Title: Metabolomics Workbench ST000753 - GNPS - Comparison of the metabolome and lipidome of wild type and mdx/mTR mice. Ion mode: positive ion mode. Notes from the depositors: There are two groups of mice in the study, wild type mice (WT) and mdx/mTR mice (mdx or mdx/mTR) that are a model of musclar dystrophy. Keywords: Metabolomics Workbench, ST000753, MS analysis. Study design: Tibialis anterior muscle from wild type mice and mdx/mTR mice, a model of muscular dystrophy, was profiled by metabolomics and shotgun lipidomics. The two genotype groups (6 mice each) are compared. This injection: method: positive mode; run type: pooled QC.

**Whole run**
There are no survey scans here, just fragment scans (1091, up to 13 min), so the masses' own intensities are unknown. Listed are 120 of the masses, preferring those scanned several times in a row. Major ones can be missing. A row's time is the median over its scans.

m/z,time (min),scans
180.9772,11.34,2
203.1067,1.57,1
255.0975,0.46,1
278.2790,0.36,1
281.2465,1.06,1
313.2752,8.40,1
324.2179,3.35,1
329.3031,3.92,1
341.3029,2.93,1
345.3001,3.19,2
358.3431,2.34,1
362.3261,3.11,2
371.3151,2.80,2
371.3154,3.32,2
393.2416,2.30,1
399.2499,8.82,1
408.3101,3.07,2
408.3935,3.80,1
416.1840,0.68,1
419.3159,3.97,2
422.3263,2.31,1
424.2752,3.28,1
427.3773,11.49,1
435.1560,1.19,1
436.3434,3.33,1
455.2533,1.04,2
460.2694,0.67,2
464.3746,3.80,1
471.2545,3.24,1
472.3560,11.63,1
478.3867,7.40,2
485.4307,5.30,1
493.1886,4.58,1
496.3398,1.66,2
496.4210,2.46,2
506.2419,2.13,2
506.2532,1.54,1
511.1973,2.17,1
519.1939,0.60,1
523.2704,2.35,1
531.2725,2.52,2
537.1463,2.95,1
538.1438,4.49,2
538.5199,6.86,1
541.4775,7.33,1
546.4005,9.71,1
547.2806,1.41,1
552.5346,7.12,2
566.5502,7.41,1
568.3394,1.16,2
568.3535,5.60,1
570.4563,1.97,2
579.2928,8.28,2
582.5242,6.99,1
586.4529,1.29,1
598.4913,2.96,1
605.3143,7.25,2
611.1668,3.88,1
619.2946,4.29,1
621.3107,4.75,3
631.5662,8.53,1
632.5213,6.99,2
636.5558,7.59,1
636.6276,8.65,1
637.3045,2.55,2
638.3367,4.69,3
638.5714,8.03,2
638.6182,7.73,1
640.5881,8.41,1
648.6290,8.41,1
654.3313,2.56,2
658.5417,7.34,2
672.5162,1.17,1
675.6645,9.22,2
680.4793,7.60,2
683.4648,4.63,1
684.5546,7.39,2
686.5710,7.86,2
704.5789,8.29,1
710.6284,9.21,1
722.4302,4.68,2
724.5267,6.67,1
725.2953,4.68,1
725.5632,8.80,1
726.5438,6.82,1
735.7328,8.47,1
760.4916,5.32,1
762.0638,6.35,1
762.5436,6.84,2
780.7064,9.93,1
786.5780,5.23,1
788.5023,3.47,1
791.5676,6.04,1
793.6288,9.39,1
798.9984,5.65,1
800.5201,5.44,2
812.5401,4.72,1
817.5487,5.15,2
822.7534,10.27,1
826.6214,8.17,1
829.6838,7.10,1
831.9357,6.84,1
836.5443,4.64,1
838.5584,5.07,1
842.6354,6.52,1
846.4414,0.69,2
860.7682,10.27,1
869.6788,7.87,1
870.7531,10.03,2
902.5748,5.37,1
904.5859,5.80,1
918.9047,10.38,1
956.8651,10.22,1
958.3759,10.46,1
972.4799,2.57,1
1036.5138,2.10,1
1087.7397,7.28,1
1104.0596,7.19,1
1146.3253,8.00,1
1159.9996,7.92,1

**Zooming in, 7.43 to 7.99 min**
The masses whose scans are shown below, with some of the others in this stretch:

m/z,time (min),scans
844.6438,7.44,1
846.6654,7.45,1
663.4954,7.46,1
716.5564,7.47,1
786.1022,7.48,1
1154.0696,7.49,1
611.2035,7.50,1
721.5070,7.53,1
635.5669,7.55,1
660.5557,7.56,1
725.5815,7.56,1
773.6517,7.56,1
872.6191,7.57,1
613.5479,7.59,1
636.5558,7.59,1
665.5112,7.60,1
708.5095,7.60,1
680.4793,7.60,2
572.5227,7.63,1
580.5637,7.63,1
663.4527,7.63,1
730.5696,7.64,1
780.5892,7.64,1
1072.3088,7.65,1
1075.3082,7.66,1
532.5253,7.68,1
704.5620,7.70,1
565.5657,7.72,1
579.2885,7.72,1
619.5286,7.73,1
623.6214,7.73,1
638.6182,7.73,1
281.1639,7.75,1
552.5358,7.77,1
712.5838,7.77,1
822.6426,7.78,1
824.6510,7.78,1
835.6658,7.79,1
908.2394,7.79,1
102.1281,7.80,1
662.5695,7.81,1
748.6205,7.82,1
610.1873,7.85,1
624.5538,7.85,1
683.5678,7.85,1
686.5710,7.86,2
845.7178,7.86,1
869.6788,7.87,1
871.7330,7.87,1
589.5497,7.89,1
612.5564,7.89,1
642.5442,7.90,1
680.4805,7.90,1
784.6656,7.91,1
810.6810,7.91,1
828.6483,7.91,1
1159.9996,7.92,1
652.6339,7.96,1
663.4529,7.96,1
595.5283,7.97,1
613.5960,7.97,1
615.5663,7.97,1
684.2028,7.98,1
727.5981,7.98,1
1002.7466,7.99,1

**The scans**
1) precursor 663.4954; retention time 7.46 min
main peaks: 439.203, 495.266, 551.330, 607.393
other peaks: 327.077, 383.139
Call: Composition C41H68NaO5+; not identified further. Another ion of the same compound would help confirm this. Some main peaks are unassigned, so the spectrum may be mixed.

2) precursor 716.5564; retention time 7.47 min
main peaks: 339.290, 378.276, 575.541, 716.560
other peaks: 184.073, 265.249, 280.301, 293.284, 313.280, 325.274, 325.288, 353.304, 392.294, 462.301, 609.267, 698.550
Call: Ion C40H79NO7P+, likely [M+H]+ of C40H78NO7P; structure open. Confidence 0.99. Likely class: Glycerophospholipids.
Fragment ions:
- 325.274: C20H37O3+
- 339.290: C21H39O3+
- 353.304: C22H41O3+
- 378.276: C19H41NO4P+
- 575.541: C38H71O3+
- 698.550: C40H77NO6P+ (H2O lost)
- 716.560: C40H79NO7P+ precursor

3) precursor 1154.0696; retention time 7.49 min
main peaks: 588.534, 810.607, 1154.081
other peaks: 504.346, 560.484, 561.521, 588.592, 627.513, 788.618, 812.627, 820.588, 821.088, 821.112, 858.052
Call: Ion formula probably C72H142N2NaO6+. Another ion of the same compound would help confirm this.

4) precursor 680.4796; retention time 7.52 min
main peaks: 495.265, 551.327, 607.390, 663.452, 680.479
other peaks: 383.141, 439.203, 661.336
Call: Likely Tris(2,4-di-tert-butylphenyl)phosphate, CC(C)(C)c1ccc(OP(=O)(Oc2ccc(C(C)(C)C)cc2C(C)(C)C)Oc2ccc(C(C)(C)C)cc2C(C)(C)C)c(C(C)(C)C)c1 (C42H63O4P, [M+NH4]+). Confidence 0.73. Likely class: Organic phosphoric acids and derivatives.
Fragment ions:
- 439.203: C26H32O4P+
- 495.265: C30H40O4P+
- 551.327: C34H48O4P+
- 607.390: C38H56O4P+ (C4H11N lost)
- 663.452: C42H64O4P+ (NH3 lost)
- 680.479: C42H67NO4P+ precursor
Chance of each structure for C42H63O4P [M+NH4]+:
- Tris(2,4-di-tert-butylphenyl)phosphate, CC(C)(C)c1ccc(OP(=O)(Oc2ccc(C(C)(C)C)cc2C(C)(C)C)Oc2ccc(C(C)(C)C)cc2C(C)(C)C)c(C(C)(C)C)c1 73%
- tris(3,5-ditert-butylphenyl) phosphate, CC(C)(C)c1cc(OP(=O)(Oc2cc(C(C)(C)C)cc(C(C)(C)C)c2)Oc2cc(C(C)(C)C)cc(C(C)(C)C)c2)cc(C(C)(C)C)c1 4%
- none of these 23%

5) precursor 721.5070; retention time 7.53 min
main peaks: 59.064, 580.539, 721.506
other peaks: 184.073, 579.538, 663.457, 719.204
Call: Ion formula probably C44H70N2O4P+. Another ion of the same compound would help confirm this.

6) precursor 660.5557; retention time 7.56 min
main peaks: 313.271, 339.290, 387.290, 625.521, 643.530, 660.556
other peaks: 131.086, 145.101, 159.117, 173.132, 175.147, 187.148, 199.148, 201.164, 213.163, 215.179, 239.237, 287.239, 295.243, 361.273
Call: diacylglycerol; DG 16:0_22:5; C41H70O5; [M+NH4]+.
Fragment ions:
- 201.164: C15H21+
- 215.179: C16H23+
- 295.243: C22H31+
- 339.290: C21H39O3+
- 387.290: C25H39O3+
- 625.521: C41H69O4+ (H2O + NH3 lost)
- 643.530: C41H71O5+ (NH3 lost)
- 660.556: C41H74NO5+ precursor

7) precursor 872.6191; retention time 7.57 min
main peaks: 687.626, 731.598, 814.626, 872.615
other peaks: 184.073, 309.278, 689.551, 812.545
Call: Precursor ion composition C51H87NO8P+; no structure assigned.
Fragment ions:
- 184.073: C5H15NO4P+
- 687.626: C45H83O4+
- 731.598: C49H79O4+
- 814.626: C50H87O6P+•
- 872.615: C51H87NO8P+ precursor

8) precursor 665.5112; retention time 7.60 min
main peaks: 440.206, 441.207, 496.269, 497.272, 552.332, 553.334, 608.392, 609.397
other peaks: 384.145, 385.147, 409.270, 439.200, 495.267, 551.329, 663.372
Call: Appears at about the same time as scan 6, and together they fit one molecule, C41H70O5, as [M+NH4]+ there and [M+Na]+ here. The ion is then C41H70NaO5+.

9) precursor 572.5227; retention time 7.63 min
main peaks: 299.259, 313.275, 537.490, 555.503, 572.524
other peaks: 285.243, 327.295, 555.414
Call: [M+NH4]+ of DG 15:0_16:0, C34H66O5 (rule-based lipid annotation). The spectrum gives chain length, not branching or attachment site.
Fragment ions:
- 285.243: C17H33O3+
- 299.259: C18H35O3+
- 313.275: C19H37O3+
- 537.490: C34H65O4+ (H2O + NH3 lost)
- 572.524: C34H70NO5+ precursor

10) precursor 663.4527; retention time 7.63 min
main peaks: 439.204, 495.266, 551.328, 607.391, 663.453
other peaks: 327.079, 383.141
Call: Elutes with scan 4, and together they fit one molecule, C42H63O4P, as [M+NH4]+ there and [M+H]+ here. C42H63O4P, seen as [M+H]+. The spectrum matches Tris(2,4-di-tert-butylphenyl)phosphate, CC(C)(C)c1ccc(OP(=O)(Oc2ccc(C(C)(C)C)cc2C(C)(C)C)Oc2ccc(C(C)(C)C)cc2C(C)(C)C)c(C(C)(C)C)c1 (MSI level 2). Belongs to Organic phosphoric acids and derivatives.
Fragment ions:
- 383.141: C22H24O4P+
- 439.204: C26H32O4P+
- 495.266: C30H40O4P+
- 551.328: C34H48O4P+
- 607.391: C38H56O4P+ (C4H8 lost)
- 663.453: C42H64O4P+ precursor

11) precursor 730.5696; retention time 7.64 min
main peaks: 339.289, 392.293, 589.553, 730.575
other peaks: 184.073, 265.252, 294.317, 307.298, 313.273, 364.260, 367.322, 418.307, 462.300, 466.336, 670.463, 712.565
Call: Tentatively the lipid PE O-36:2 (C41H80NO7P, [M+H]+). Confidence 0.54.
Fragment ions:
- 307.298: C21H39O+
- 313.273: C19H37O3+
- 339.289: C21H39O3+
- 364.260: C18H39NO4P+
- 367.322: C23H43O3+
- 462.300: C23H45NO6P+
- 589.553: C39H73O3+
- 712.565: C41H79NO6P+ (H2O lost)
- 730.575: C41H81NO7P+ precursor

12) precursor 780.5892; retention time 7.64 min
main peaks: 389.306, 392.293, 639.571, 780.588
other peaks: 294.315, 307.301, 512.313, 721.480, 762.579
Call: Tentatively the lipid PE O-40:5 (C45H82NO7P, [M+H]+). Confidence 0.52.
Fragment ions:
- 389.306: C25H41O3+
- 512.313: C27H47NO6P+
- 639.571: C43H75O3+
- 762.579: C45H81NO6P+ (H2O lost)
- 780.588: C45H83NO7P+ precursor

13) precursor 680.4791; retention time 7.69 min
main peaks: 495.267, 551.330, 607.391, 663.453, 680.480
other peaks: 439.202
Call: Likely Tris(2,4-di-tert-butylphenyl)phosphate, CC(C)(C)c1ccc(OP(=O)(Oc2ccc(C(C)(C)C)cc2C(C)(C)C)Oc2ccc(C(C)(C)C)cc2C(C)(C)C)c(C(C)(C)C)c1 (C42H63O4P, [M+NH4]+). Confidence 0.73. Likely class: Organic phosphoric acids and derivatives.
Fragment ions:
- 439.202: C26H32O4P+
- 495.267: C30H40O4P+
- 551.330: C34H48O4P+
- 607.391: C38H56O4P+ (C4H11N lost)
- 663.453: C42H64O4P+ (NH3 lost)
- 680.480: C42H67NO4P+ precursor
Chance of each structure for C42H63O4P [M+NH4]+:
- Tris(2,4-di-tert-butylphenyl)phosphate, CC(C)(C)c1ccc(OP(=O)(Oc2ccc(C(C)(C)C)cc2C(C)(C)C)Oc2ccc(C(C)(C)C)cc2C(C)(C)C)c(C(C)(C)C)c1 73%
- tris(3,5-ditert-butylphenyl) phosphate, CC(C)(C)c1cc(OP(=O)(Oc2cc(C(C)(C)C)cc(C(C)(C)C)c2)Oc2cc(C(C)(C)C)cc(C(C)(C)C)c2)cc(C(C)(C)C)c1 4%
- none of these 23%

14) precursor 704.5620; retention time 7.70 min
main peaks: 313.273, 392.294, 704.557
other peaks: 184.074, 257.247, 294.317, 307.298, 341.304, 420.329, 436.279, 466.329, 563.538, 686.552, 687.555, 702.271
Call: Composition C39H79NO7P+; not identified further. Confidence 1.00. Likely class: Glycerophospholipids.
Fragment ions:
- 184.074: C5H15NO4P+
- 294.317: C20H40N+
- 307.298: C21H39O+
- 313.273: C19H37O3+
- 392.294: C20H43NO4P+
- 563.538: C37H71O3+
- 686.552: C39H77NO6P+ (H2O lost)
- 704.557: C39H79NO7P+ precursor

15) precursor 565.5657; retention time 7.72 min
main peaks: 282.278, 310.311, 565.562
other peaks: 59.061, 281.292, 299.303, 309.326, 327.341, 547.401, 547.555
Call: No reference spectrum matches. Ranked ion formulas (unconfirmed): C36H73N2O2+, score 0.49.

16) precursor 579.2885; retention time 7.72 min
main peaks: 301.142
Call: Ion formula probably C32H44NaO8+. This scan alone may not settle the call. Confidence 0.90.
Fragment ions:
- 301.142: C16H22NaO4+

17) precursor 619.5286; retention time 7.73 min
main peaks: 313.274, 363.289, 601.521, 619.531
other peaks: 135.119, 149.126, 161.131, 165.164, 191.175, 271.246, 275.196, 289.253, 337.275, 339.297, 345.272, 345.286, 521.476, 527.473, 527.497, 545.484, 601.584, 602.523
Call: Ion C39H71O5+, likely [M+H]+ of C39H70O5; structure open. Confidence 0.95. Likely class: Glycerolipids.
Fragment ions:
- 289.253: C20H33O+
- 313.274: C19H37O3+
- 337.275: C21H37O3+
- 363.289: C23H39O3+
- 601.521: C39H69O4+ (H2O lost)
- 619.531: C39H71O5+ precursor

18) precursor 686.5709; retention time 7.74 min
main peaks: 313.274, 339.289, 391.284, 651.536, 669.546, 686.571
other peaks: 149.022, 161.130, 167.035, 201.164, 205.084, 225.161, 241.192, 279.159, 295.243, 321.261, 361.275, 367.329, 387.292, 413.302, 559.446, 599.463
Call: Level 3: DG 40:6 | C43H72O5 | [M+NH4]+.
Fragment ions:
- 149.022: C8H5O3+
- 167.035: C8H7O4+
- 201.164: C15H21+
- 279.159: C16H23O4+
- 295.243: C22H31+
- 313.274: C19H37O3+
- 339.289: C21H39O3+
- 391.284: C24H39O4+
- 413.302: C27H41O3+
- 651.536: C43H71O4+ (H2O + NH3 lost)
- 669.546: C43H73O5+ (NH3 lost)
- 686.571: C43H76NO5+ precursor

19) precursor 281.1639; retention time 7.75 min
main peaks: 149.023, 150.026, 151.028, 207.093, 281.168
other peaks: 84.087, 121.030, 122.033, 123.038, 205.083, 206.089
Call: Ion formula probably C16H23O4+. What was isolated is the M+2 isotope of that ion.

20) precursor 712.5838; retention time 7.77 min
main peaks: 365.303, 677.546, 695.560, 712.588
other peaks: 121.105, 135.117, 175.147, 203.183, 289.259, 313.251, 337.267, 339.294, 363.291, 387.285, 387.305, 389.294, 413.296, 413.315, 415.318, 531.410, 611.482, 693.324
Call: Composition C45H78NO5+; not identified further. Confidence 0.90. Likely class: Glycerolipids. This scan alone may not settle the call.
Fragment ions:
- 135.117: C10H15+
- 313.251: C22H33O+
- 339.294: C24H37N+•
- 363.291: C23H39O3+
- 365.303: C23H41O3+
- 387.305: C29H39+
- 415.318: C27H43O3+
- 695.560: C45H75O5+ (NH3 lost)
- 712.588: C45H78NO5+ precursor

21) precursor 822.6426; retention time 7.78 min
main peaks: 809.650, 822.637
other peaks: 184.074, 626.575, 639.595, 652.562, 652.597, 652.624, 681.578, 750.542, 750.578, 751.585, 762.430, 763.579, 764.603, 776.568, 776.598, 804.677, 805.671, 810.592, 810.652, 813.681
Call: Composition C46H89NNaO9+; not identified further. Another ion of the same compound would help confirm this.

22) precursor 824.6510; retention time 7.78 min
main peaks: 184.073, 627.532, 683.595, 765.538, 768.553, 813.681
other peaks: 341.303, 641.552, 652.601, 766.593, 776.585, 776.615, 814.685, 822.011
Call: Ion C48H91NO7P+, likely [M+H]+ of C48H90NO7P; structure open. Confidence 0.76.
Fragment ions:
- 184.073: C5H15NO4P+
- 627.532: C41H71O4+
- 641.552: C42H73O4+
- 683.595: C45H79O4+

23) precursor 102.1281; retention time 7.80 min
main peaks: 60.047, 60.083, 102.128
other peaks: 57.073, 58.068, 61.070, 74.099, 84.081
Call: Ion formula probably C6H16N+.

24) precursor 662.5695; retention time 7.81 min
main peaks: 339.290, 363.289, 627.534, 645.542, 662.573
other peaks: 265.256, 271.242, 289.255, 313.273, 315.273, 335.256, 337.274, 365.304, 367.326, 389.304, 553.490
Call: diacylglycerol; DG 18:1_20:3; C41H72O5; [M+NH4]+.
Fragment ions:
- 271.242: C20H31+
- 289.255: C20H33O+
- 313.273: C19H37O3+
- 337.274: C21H37O3+
- 339.290: C21H39O3+
- 363.289: C23H39O3+
- 365.304: C23H41O3+
- 389.304: C25H41O3+
- 627.534: C41H71O4+ (H2O + NH3 lost)
- 645.542: C41H73O5+ (NH3 lost)
- 662.573: C41H76NO5+ precursor

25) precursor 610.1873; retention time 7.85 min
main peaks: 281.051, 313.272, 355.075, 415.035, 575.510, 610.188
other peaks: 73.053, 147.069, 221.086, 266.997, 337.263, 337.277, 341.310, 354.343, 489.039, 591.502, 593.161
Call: Reads as siloxane background ion. Confidence 0.95.

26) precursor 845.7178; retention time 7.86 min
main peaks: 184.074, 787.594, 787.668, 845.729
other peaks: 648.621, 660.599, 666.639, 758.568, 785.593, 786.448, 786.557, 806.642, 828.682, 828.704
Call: Probably HexCer 42:1;O3, C48H93NO9, as [M+NH4]+. This scan alone may not settle the call. Confidence 0.86.
Fragment ions:
- 666.639: C42H84NO4+
- 787.668: C46H91O9+ (C2H6N2 lost)
- 845.729: C48H97N2O9+ precursor

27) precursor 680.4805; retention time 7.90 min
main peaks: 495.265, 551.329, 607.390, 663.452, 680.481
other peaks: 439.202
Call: Likely Tris(2,4-di-tert-butylphenyl)phosphate, CC(C)(C)c1ccc(OP(=O)(Oc2ccc(C(C)(C)C)cc2C(C)(C)C)Oc2ccc(C(C)(C)C)cc2C(C)(C)C)c(C(C)(C)C)c1 (C42H63O4P, [M+NH4]+). Confidence 0.73. Likely class: Organic phosphoric acids and derivatives.
Fragment ions:
- 495.265: C30H40O4P+
- 551.329: C34H48O4P+
- 607.390: C38H56O4P+ (C4H11N lost)
- 663.452: C42H64O4P+ (NH3 lost)
- 680.481: C42H67NO4P+ precursor
Chance of each structure for C42H63O4P [M+NH4]+:
- Tris(2,4-di-tert-butylphenyl)phosphate, CC(C)(C)c1ccc(OP(=O)(Oc2ccc(C(C)(C)C)cc2C(C)(C)C)Oc2ccc(C(C)(C)C)cc2C(C)(C)C)c(C(C)(C)C)c1 73%
- tris(3,5-ditert-butylphenyl) phosphate, CC(C)(C)c1cc(OP(=O)(Oc2cc(C(C)(C)C)cc(C(C)(C)C)c2)Oc2cc(C(C)(C)C)cc(C(C)(C)C)c2)cc(C(C)(C)C)c1 4%
- none of these 23%

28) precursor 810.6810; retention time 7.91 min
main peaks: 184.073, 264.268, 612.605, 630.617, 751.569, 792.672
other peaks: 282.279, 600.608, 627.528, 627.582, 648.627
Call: Tentatively the lipid HexCer 42:2;O2 (C48H91NO8, [M+H]+). Confidence 0.55.
Fragment ions:
- 264.268: C18H34N+
- 630.617: C42H80NO2+
- 648.627: C42H82NO3+
- 792.672: C48H90NO7+ (H2O lost)

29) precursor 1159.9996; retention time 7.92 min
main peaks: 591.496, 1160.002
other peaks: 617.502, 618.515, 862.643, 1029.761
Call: Ion formula probably C70H136NaO10+. Another ion of the same compound would help confirm this. Some main peaks are unassigned, so the spectrum may be mixed.

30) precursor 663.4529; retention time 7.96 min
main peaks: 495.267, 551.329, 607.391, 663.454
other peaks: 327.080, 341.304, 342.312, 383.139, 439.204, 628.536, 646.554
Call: Elutes with scan 27, and together they fit one molecule, C42H63O4P, as [M+NH4]+ there and [M+H]+ here. Neutral formula C42H63O4P ([M+H]+); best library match Tris(2,4-di-tert-butylphenyl)phosphate, SMILES CC(C)(C)c1ccc(OP(=O)(Oc2ccc(C(C)(C)C)cc2C(C)(C)C)Oc2ccc(C(C)(C)C)cc2C(C)(C)C)c(C(C)(C)C)c1. (Organic acids and derivatives / Organic phosphoric acids and derivatives).
Fragment ions:
- 383.139: C22H24O4P+
- 439.204: C26H32O4P+
- 495.267: C30H40O4P+
- 551.329: C34H48O4P+
- 607.391: C38H56O4P+ (C4H8 lost)
- 663.454: C42H64O4P+ precursor

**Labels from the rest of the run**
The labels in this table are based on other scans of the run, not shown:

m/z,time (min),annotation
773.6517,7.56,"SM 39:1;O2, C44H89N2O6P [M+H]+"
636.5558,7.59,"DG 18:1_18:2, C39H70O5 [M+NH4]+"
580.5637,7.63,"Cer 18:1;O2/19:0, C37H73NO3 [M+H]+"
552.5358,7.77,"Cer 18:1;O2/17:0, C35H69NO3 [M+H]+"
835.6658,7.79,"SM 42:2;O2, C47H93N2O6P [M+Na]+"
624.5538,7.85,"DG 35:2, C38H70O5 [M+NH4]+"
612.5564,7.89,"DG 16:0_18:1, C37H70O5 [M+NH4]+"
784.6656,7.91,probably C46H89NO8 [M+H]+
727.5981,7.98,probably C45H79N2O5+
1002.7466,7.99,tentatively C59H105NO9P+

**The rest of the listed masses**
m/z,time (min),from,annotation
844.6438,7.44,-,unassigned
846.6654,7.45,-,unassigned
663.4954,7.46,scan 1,probably C41H68NaO5+ (the spectrum may be mixed)
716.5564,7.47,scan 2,probably C40H78NO7P [M+H]+
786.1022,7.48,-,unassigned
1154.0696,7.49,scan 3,tentatively C72H142N2NaO6+
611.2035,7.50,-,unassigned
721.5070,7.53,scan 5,tentatively C44H70N2O4P+
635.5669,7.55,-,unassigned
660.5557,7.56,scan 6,"DG 16:0_22:5, C41H70O5 [M+NH4]+"
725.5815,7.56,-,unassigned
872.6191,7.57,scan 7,C51H87NO8P+
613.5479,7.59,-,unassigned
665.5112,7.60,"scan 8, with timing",probably [M+Na]+ of the molecule that gives 660.5557 (DG 16:0_22:5)
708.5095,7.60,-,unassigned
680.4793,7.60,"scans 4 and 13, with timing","probably [M+NH4]+ of the molecule that gives 663.4527 (putatively Tris(2,4-di-tert-butylphenyl)phosphate), usually a lab contaminant"
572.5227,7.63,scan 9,"DG 15:0_16:0, C34H66O5 [M+NH4]+"
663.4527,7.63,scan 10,"putatively Tris(2,4-di-tert-butylphenyl)phosphate, C42H63O4P [M+H]+, usually a lab contaminant"
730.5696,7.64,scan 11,"tentatively PE O-36:2, C41H80NO7P [M+H]+"
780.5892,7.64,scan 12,"tentatively PE O-40:5, C45H82NO7P [M+H]+"
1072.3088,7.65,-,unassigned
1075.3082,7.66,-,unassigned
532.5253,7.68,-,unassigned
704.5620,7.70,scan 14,C39H79NO7P+
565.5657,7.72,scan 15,unassigned
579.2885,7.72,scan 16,tentatively C32H44NaO8+
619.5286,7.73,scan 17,probably C39H70O5 [M+H]+
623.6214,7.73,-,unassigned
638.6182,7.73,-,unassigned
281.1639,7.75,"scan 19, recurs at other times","perhaps an isotope peak of C16H23O4+ (perhaps background, or a peak's tail)"
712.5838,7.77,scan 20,probably C45H78NO5+
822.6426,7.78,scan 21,probably C46H89NNaO9+
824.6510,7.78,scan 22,probably C48H90NO7P [M+H]+
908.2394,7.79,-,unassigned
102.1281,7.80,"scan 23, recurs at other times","tentatively C6H16N+ (perhaps background, or a peak's tail)"
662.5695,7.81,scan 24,"DG 18:1_20:3, C41H72O5 [M+NH4]+"
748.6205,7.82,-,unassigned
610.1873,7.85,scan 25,probably a siloxane background ion
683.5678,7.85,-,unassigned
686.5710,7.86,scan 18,"DG 40:6, C43H72O5 [M+NH4]+"
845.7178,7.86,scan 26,"likely HexCer 42:1;O3, C48H93NO9 [M+NH4]+"
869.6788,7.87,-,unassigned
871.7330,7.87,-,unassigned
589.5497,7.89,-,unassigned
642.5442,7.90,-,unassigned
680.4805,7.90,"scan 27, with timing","probably [M+NH4]+ of the molecule that gives 663.4529 (putatively Tris(2,4-di-tert-butylphenyl)phosphate), usually a lab contaminant"
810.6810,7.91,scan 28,"tentatively HexCer 42:2;O2, C48H91NO8 [M+H]+"
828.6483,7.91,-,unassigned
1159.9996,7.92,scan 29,tentatively C70H136NaO10+ (the spectrum may be mixed)
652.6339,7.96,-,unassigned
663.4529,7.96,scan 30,"putatively Tris(2,4-di-tert-butylphenyl)phosphate, C42H63O4P [M+H]+, usually a lab contaminant"
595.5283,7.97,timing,probably [M+H]+ of the molecule that gives 612.5564 (DG 16:0_18:1)
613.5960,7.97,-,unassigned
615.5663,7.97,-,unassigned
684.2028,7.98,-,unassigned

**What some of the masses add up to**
- At 7.56 min, 2 masses probably come from one molecule, DG 16:0_22:5 (C41H70O5): 660.5557 [M+NH4]+ and 665.5112 [M+Na]+.
- At 7.63 min, 2 masses probably come from one molecule, putatively Tris(2,4-di-tert-butylphenyl)phosphate (C42H63O4P), usually a lab contaminant: 663.4527 [M+H]+ and 680.4793 [M+NH4]+.
- At 7.89 min, 2 masses probably come from one molecule, DG 16:0_18:1 (C37H70O5): 612.5564 [M+NH4]+ and 595.5283 [M+H]+.
- At 7.96 min, 2 masses probably come from one molecule, putatively Tris(2,4-di-tert-butylphenyl)phosphate (C42H63O4P), usually a lab contaminant: 663.4529 [M+H]+ and 680.4805 [M+NH4]+.